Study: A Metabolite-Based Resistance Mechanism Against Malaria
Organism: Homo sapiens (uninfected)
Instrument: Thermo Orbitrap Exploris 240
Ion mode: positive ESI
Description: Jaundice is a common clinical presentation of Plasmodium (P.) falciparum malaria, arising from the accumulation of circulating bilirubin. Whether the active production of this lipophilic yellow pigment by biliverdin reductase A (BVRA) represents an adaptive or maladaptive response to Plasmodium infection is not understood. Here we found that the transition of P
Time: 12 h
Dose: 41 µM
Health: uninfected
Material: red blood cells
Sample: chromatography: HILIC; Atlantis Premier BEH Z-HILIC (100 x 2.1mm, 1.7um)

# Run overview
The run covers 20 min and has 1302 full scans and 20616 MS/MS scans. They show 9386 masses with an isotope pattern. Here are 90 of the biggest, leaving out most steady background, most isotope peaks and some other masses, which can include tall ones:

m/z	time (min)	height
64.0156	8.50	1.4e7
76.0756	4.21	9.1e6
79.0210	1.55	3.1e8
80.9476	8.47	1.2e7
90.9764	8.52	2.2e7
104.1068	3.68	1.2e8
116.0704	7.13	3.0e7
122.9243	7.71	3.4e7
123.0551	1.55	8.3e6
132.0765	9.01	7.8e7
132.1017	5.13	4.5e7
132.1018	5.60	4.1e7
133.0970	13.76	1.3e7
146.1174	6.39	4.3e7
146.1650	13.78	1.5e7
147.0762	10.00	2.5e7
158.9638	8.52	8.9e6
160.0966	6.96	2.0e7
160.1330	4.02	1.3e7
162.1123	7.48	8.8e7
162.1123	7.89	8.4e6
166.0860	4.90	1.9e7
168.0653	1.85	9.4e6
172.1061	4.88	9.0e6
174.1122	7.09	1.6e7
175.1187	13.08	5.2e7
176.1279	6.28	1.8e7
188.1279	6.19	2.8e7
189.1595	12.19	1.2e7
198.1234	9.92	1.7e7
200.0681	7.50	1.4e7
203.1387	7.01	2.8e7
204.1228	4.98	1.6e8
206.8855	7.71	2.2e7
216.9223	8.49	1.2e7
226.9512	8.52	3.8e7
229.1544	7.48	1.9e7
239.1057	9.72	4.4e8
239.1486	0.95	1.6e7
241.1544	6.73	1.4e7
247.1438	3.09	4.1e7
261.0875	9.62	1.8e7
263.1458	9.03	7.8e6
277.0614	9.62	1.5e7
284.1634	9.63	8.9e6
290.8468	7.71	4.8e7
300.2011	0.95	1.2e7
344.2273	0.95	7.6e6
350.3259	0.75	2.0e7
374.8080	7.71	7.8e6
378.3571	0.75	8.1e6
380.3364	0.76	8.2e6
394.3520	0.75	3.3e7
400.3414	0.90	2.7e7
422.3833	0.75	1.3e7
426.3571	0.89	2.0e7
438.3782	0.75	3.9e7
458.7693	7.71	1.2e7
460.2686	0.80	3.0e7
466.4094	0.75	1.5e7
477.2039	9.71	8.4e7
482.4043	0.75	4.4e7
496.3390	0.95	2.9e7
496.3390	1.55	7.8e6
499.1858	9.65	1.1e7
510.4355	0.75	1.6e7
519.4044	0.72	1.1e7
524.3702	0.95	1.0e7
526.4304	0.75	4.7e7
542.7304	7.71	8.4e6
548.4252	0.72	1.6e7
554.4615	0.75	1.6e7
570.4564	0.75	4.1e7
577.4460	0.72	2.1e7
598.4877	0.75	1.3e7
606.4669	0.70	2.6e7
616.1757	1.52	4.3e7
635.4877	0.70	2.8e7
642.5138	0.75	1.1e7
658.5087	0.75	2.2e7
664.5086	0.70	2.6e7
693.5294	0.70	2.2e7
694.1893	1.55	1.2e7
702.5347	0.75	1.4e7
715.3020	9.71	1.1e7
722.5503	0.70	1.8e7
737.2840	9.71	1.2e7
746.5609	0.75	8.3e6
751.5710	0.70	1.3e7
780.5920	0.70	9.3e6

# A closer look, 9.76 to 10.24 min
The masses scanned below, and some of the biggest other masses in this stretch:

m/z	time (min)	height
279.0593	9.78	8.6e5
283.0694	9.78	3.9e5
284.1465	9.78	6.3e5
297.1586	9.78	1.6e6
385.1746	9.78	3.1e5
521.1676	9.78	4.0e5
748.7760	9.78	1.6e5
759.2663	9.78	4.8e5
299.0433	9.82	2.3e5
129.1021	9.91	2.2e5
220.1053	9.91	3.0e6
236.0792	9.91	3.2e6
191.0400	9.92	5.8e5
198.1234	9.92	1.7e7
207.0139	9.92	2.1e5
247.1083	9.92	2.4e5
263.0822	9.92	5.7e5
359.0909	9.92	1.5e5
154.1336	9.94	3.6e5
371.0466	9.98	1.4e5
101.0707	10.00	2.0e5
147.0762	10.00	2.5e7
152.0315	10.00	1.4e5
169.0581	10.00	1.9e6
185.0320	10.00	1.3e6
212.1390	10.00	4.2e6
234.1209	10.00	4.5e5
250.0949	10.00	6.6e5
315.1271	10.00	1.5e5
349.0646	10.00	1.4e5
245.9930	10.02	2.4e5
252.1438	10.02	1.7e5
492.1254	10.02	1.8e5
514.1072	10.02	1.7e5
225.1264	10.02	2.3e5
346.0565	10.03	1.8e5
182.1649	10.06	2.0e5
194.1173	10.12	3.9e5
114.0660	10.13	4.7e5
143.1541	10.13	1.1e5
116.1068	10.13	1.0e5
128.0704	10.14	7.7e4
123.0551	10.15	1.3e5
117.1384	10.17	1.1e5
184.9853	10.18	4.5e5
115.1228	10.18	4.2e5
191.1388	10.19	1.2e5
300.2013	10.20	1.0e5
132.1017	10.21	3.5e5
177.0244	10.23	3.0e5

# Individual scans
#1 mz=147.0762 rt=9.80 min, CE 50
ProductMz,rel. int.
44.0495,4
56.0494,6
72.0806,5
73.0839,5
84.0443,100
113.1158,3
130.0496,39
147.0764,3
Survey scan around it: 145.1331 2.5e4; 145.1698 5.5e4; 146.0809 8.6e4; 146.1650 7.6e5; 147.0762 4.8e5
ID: Tentatively Glutamine, NC(=O)CCC(N)C(=O)O (C5H10N2O3, [M+H]+). (p = 0.58). Class: Carboxylic acids and derivatives.
Annotated peaks:
  m/z 147.0764 C5H11N2O3+ (precursor)
  m/z 130.0496 C5H8NO3+ loss of NH3
  m/z 84.0443 C4H6NO+ loss of CH5NO2
  m/z 72.0806 C4H10N+ loss of CHNO3
  m/z 56.0494 C3H6N+ loss of C2H5NO3
  m/z 44.0495 C2H6N+ loss of C3H5NO3
Possible structures for C5H10N2O3 [M+H]+ (probability):
  0.58 Glutamine, NC(=O)CCC(N)C(=O)O
  0.42 not listed

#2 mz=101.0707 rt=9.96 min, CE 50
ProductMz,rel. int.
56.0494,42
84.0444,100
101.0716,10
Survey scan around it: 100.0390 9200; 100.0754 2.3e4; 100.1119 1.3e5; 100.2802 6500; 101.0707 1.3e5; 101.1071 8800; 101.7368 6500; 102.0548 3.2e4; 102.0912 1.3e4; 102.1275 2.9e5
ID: Composition C4H9N2O+; not identified further. (p = 1.00).
Annotated peaks:
  m/z 101.0716 C4H9N2O+ (precursor)
  m/z 84.0444 C4H6NO+ loss of NH3
  m/z 56.0494 C3H6N+ loss of CH3NO

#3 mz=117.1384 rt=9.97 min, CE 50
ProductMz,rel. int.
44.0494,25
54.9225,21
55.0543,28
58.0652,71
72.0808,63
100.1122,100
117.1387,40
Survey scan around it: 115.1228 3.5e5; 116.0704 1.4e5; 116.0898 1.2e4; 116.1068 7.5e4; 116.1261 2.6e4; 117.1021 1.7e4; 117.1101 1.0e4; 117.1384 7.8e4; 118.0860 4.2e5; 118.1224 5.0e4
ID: Ion C6H17N2+, likely [M+H]+ of C6H16N2; structure open. (p = 0.95). Class: Organonitrogen compounds.
Annotated peaks:
  m/z 117.1387 C6H17N2+ (precursor)
  m/z 100.1122 C6H14N+ loss of NH3
  m/z 72.0808 C4H10N+ loss of C2H7N
  m/z 58.0652 C3H8N+ loss of C3H9N
  m/z 55.0543 C4H7+
  m/z 44.0494 C2H6N+ loss of C4H11N

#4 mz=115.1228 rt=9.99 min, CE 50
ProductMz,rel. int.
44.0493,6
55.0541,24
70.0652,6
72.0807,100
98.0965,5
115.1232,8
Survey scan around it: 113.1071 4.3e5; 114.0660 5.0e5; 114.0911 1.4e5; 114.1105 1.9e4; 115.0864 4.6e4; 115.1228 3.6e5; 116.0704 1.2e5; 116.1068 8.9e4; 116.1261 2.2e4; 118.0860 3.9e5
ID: Ion C6H15N2+, likely [M+H]+ of C6H14N2; structure open. (p = 0.74).
Annotated peaks:
  m/z 115.1232 C6H15N2+ (precursor)
  m/z 98.0965 C6H12N+ loss of NH3
  m/z 72.0807 C4H10N+ loss of C2H5N
  m/z 70.0652 C4H8N+ loss of C2H7N
  m/z 55.0541 C4H7+ loss of C2H8N2
  m/z 44.0493 C2H6N+ loss of C4H9N
Possible structures for C6H14N2 [M+H]+ (probability):
  0.05 2,4,5-trimethylimidazolidine, CC1NC(C)C(C)N1
  0.04 2-methyl-1,3-diazepane, CC1NCCCCN1
  0.04 N'-ethenylbutane-1,4-diamine, C=CNCCCCN
  0.03 2-(aziridin-1-yl)-2-methylpropan-1-amine, CC(C)(CN)N1CC1
  0.84 not listed

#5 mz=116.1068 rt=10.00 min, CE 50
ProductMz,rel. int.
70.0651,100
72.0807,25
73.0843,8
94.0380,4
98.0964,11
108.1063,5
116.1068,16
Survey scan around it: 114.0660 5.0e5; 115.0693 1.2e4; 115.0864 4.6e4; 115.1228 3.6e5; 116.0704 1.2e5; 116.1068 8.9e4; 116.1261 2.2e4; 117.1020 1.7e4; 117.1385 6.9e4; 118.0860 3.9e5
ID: Composition C6H14NO+; not identified further. (p = 1.00).
Annotated peaks:
  m/z 116.1068 C6H14NO+ (precursor)
  m/z 98.0964 C6H12N+ loss of H2O
  m/z 72.0807 C4H10N+ loss of C2H4O
  m/z 70.0651 C4H8N+ loss of C2H6O

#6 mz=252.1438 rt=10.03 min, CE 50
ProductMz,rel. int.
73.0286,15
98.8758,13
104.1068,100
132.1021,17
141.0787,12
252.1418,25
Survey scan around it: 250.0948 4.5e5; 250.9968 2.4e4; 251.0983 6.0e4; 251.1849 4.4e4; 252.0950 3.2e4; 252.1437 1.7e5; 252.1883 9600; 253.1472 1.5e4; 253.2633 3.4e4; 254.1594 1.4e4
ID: Tentative composition C10H22NO6+. (p = 0.84).
Annotated peaks:
  m/z 252.1418 C10H22NO6+ (precursor)
  m/z 132.1021 C6H14NO2+ loss of C4H8O4
  m/z 104.1068 C5H14NO+ loss of C5H8O5
  m/z 73.0286 C3H5O2+ loss of C7H17NO4

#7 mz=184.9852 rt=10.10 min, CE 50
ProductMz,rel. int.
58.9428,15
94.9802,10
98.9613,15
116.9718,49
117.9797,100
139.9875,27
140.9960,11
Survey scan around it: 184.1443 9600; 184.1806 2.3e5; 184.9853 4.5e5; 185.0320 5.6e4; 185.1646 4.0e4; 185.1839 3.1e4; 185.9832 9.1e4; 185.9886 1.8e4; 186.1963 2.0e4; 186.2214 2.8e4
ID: Likely inorganic or metal-containing ion. (p = 0.80)

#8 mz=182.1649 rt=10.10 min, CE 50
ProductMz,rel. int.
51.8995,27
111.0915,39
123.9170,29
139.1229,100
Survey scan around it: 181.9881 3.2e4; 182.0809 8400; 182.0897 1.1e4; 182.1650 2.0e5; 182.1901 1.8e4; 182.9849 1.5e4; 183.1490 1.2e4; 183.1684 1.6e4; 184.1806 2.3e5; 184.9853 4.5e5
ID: Ion C10H20N3+, likely [M+H]+ of C10H19N3; structure open. (p = 0.81).
Annotated peaks:
  m/z 139.1229 C8H15N2+ loss of C2H5N
  m/z 111.0915 C6H11N2+ loss of C4H9N

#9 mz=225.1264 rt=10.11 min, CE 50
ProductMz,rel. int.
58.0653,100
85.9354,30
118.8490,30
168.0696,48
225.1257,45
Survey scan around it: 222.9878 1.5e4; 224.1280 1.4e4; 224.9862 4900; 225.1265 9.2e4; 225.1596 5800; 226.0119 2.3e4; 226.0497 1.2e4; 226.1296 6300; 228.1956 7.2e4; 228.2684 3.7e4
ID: Tentative composition C8H21N2O3S+. (p = 0.52).
Annotated peaks:
  m/z 225.1257 C8H21N2O3S+ (precursor)
  m/z 168.0696 C5H14NO3S+ loss of C3H7N
  m/z 58.0653 C3H8N+ loss of C5H13NO3S

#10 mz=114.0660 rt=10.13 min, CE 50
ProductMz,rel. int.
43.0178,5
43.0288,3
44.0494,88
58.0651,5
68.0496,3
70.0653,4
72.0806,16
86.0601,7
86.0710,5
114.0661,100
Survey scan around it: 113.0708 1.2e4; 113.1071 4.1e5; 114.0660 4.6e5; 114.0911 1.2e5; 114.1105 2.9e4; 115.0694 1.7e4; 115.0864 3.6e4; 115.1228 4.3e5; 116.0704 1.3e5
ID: [M+H]+ of C4H7N3O, probably Creatinine, CN1CC(=O)NC1=N. (p = 0.87). Class: Carboxylic acids and derivatives.
Annotated peaks:
  m/z 114.0661 C4H8N3O+ (precursor)
  m/z 86.0710 C3H8N3+ loss of CO
  m/z 58.0651 C3H8N+ loss of CN2O
  m/z 44.0494 C2H6N+ loss of C2H2N2O
  m/z 43.0178 C2H3O+ loss of C2H5N3
Possible structures for C4H7N3O [M+H]+ (probability):
  0.87 Creatinine, CN1CC(=O)NC1=N
  0.13 not listed

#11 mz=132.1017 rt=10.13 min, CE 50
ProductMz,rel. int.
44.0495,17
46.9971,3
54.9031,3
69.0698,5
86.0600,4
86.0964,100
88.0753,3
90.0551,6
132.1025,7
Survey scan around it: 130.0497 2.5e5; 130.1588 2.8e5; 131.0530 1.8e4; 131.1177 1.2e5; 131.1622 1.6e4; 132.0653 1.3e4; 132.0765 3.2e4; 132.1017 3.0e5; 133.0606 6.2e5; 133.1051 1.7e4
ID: [M+H]+ of C6H13NO2; probably Leucine, CC(C)CC(N)C(=O)O or a near isomer. (p = 0.82). Class: Carboxylic acids and derivatives.
Annotated peaks:
  m/z 132.1025 C6H14NO2+ (precursor)
  m/z 90.0551 C3H8NO2+ loss of C3H6
  m/z 86.0964 C5H12N+ loss of CH2O2
  m/z 86.0600 C4H8NO+ loss of C2H6O
  m/z 69.0698 C5H9+ loss of CH5NO2
  m/z 44.0495 C2H6N+ loss of C4H8O2

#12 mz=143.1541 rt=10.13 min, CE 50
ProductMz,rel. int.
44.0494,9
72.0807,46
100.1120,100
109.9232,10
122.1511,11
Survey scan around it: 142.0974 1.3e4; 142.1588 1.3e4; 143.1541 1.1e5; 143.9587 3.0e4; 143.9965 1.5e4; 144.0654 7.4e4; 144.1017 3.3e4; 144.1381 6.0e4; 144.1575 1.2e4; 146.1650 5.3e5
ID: Ion C8H19N2+, likely [M+H]+ of C8H18N2; structure open. (p = 0.88).
Annotated peaks:
  m/z 100.1120 C6H14N+ loss of C2H5N
  m/z 72.0807 C4H10N+ loss of C4H9N
  m/z 44.0494 C2H6N+ loss of C6H13N

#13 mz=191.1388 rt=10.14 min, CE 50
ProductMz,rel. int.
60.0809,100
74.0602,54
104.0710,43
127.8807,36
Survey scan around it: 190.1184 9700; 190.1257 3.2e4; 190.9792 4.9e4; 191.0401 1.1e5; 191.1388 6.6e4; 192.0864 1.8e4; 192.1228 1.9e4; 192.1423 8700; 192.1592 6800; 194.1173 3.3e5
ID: Composition C8H19N2O3+; not identified further. (p = 1.00).
Annotated peaks:
  m/z 104.0710 C4H10NO2+ loss of C4H9NO
  m/z 74.0602 C3H8NO+ loss of C5H11NO2
  m/z 60.0809 C3H10N+ loss of C5H9NO3

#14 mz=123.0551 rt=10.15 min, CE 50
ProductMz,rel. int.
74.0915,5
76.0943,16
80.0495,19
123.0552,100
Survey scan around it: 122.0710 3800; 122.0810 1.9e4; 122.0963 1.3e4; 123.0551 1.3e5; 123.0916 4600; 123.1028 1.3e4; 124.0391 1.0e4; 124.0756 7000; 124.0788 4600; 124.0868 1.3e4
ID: Ion C6H7N2O+, likely [M+H]+ of C6H6N2O; structure open.

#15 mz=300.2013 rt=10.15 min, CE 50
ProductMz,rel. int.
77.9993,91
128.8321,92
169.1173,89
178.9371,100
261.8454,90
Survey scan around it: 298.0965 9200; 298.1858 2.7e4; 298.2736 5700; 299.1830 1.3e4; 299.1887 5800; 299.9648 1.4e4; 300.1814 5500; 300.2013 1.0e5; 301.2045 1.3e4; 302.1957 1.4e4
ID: Tentative composition C12H30NO7+. This ion alone may not settle the call. Much of the strong signal is not assigned to this ion.

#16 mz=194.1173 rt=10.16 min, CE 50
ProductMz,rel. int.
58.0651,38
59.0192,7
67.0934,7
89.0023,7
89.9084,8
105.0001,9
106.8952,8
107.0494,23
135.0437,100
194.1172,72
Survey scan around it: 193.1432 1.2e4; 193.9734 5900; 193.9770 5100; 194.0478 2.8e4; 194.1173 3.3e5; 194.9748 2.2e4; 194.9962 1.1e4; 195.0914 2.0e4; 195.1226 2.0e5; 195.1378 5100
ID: Neutral losses: C3H9N to 135.0437. Small ions: 107.0494 C7H7O+, 58.0651 C3H8N+.

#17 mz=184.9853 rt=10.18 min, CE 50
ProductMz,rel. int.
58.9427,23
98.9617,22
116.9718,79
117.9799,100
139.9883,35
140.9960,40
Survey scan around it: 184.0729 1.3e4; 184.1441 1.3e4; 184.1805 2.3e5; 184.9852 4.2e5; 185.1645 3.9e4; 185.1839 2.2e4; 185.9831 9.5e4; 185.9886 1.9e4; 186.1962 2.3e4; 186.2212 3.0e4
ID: Likely inorganic or metal-containing ion. (p = 0.80)

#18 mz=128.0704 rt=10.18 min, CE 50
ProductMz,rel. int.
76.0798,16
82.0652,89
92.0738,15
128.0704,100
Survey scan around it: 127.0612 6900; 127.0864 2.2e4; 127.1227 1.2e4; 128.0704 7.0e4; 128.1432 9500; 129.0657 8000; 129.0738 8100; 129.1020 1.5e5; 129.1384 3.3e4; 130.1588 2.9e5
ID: Ion C6H10NO2+, likely [M+H]+ of C6H9NO2; structure open. (p = 0.71). Class: Carboxylic acids and derivatives.
Annotated peaks:
  m/z 128.0704 C6H10NO2+ (precursor)
  m/z 82.0652 C5H8N+ loss of CH2O2
Possible structures for C6H9NO2 [M+H]+ (probability):
  0.08 4-Methylene-proline, C=C1CNC(C(=O)O)C1
  0.05 2,3,4,5-tetrahydropyridine-2-carboxylic acid, O=C(O)C1CCCC=N1
  0.87 not listed

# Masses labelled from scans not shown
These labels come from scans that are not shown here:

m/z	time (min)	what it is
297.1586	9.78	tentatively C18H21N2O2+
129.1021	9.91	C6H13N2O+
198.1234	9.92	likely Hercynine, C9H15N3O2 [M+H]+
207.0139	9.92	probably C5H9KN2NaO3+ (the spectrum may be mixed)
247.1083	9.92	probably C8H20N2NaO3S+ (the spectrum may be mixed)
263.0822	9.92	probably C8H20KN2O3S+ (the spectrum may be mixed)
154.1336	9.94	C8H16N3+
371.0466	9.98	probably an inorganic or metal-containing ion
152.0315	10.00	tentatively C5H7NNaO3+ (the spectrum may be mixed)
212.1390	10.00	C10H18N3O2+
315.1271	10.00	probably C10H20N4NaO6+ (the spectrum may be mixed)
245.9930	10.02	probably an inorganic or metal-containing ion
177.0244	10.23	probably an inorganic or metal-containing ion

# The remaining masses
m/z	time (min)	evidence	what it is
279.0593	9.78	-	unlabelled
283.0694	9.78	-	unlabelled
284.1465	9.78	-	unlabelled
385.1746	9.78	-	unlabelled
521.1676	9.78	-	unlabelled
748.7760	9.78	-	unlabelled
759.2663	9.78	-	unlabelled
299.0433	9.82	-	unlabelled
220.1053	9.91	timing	probably [M+Na]+ of the molecule that gives 198.1234 (likely Hercynine)
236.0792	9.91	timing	probably [M+K]+ of the molecule that gives 198.1234 (likely Hercynine)
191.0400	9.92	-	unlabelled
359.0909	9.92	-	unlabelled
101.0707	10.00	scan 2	C4H9N2O+
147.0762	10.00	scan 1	tentatively Glutamine, C5H10N2O3 [M+H]+
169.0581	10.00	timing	probably [M+Na]+ of the molecule that gives 147.0762 (tentatively Glutamine)
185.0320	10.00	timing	probably [M+K]+ of the molecule that gives 147.0762 (tentatively Glutamine)
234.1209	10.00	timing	probably [M+Na]+ of the molecule that gives 212.1390 (C10H17N3O2)
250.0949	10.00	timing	probably [M+K]+ of the molecule that gives 212.1390 (C10H17N3O2)
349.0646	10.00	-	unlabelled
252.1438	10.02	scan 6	tentatively C10H22NO6+
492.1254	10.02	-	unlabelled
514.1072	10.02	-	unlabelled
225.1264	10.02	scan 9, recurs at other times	tentatively C8H21N2O3S+ (perhaps background, or a peak's tail)
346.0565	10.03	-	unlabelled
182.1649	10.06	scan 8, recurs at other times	probably C10H19N3 [M+H]+ (perhaps background, or a peak's tail)
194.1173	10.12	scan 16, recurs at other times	unlabelled (perhaps background, or a peak's tail)
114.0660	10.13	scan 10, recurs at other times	likely Creatinine, C4H7N3O [M+H]+ (perhaps background, or a peak's tail)
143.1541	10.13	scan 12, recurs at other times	probably C8H18N2 [M+H]+ (perhaps background, or a peak's tail)
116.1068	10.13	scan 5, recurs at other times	C6H14NO+ (perhaps background, or a peak's tail)
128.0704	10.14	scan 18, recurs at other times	probably C6H9NO2 [M+H]+ (perhaps background, or a peak's tail)
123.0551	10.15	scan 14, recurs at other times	probably C6H6N2O [M+H]+ (perhaps background, or a peak's tail)
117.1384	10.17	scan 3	probably C6H16N2 [M+H]+
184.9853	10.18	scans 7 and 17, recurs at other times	probably an inorganic or metal-containing ion (perhaps background, or a peak's tail)
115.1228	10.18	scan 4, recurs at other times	probably C6H14N2 [M+H]+ (perhaps background, or a peak's tail)
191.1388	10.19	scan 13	C8H19N2O3+
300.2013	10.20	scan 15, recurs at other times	tentatively C12H30NO7+ (the spectrum may be mixed) (perhaps background, or a peak's tail)
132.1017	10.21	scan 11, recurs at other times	likely Leucine or an isomer, C6H13NO2 [M+H]+ (perhaps background, or a peak's tail)

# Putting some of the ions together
- At 9.92 min, 3 masses probably come from one molecule, likely Hercynine (C9H15N3O2): 198.1234 [M+H]+, 220.1053 [M+Na]+ and 236.0792 [M+K]+.
- At 10.00 min, 3 masses probably come from one molecule, tentatively Glutamine (C5H10N2O3): 147.0762 [M+H]+, 169.0581 [M+Na]+ and 185.0320 [M+K]+.
- At 10.00 min, 3 masses probably come from one molecule, C10H17N3O2: 212.1390 [M+H]+, 234.1209 [M+Na]+ and 250.0949 [M+K]+.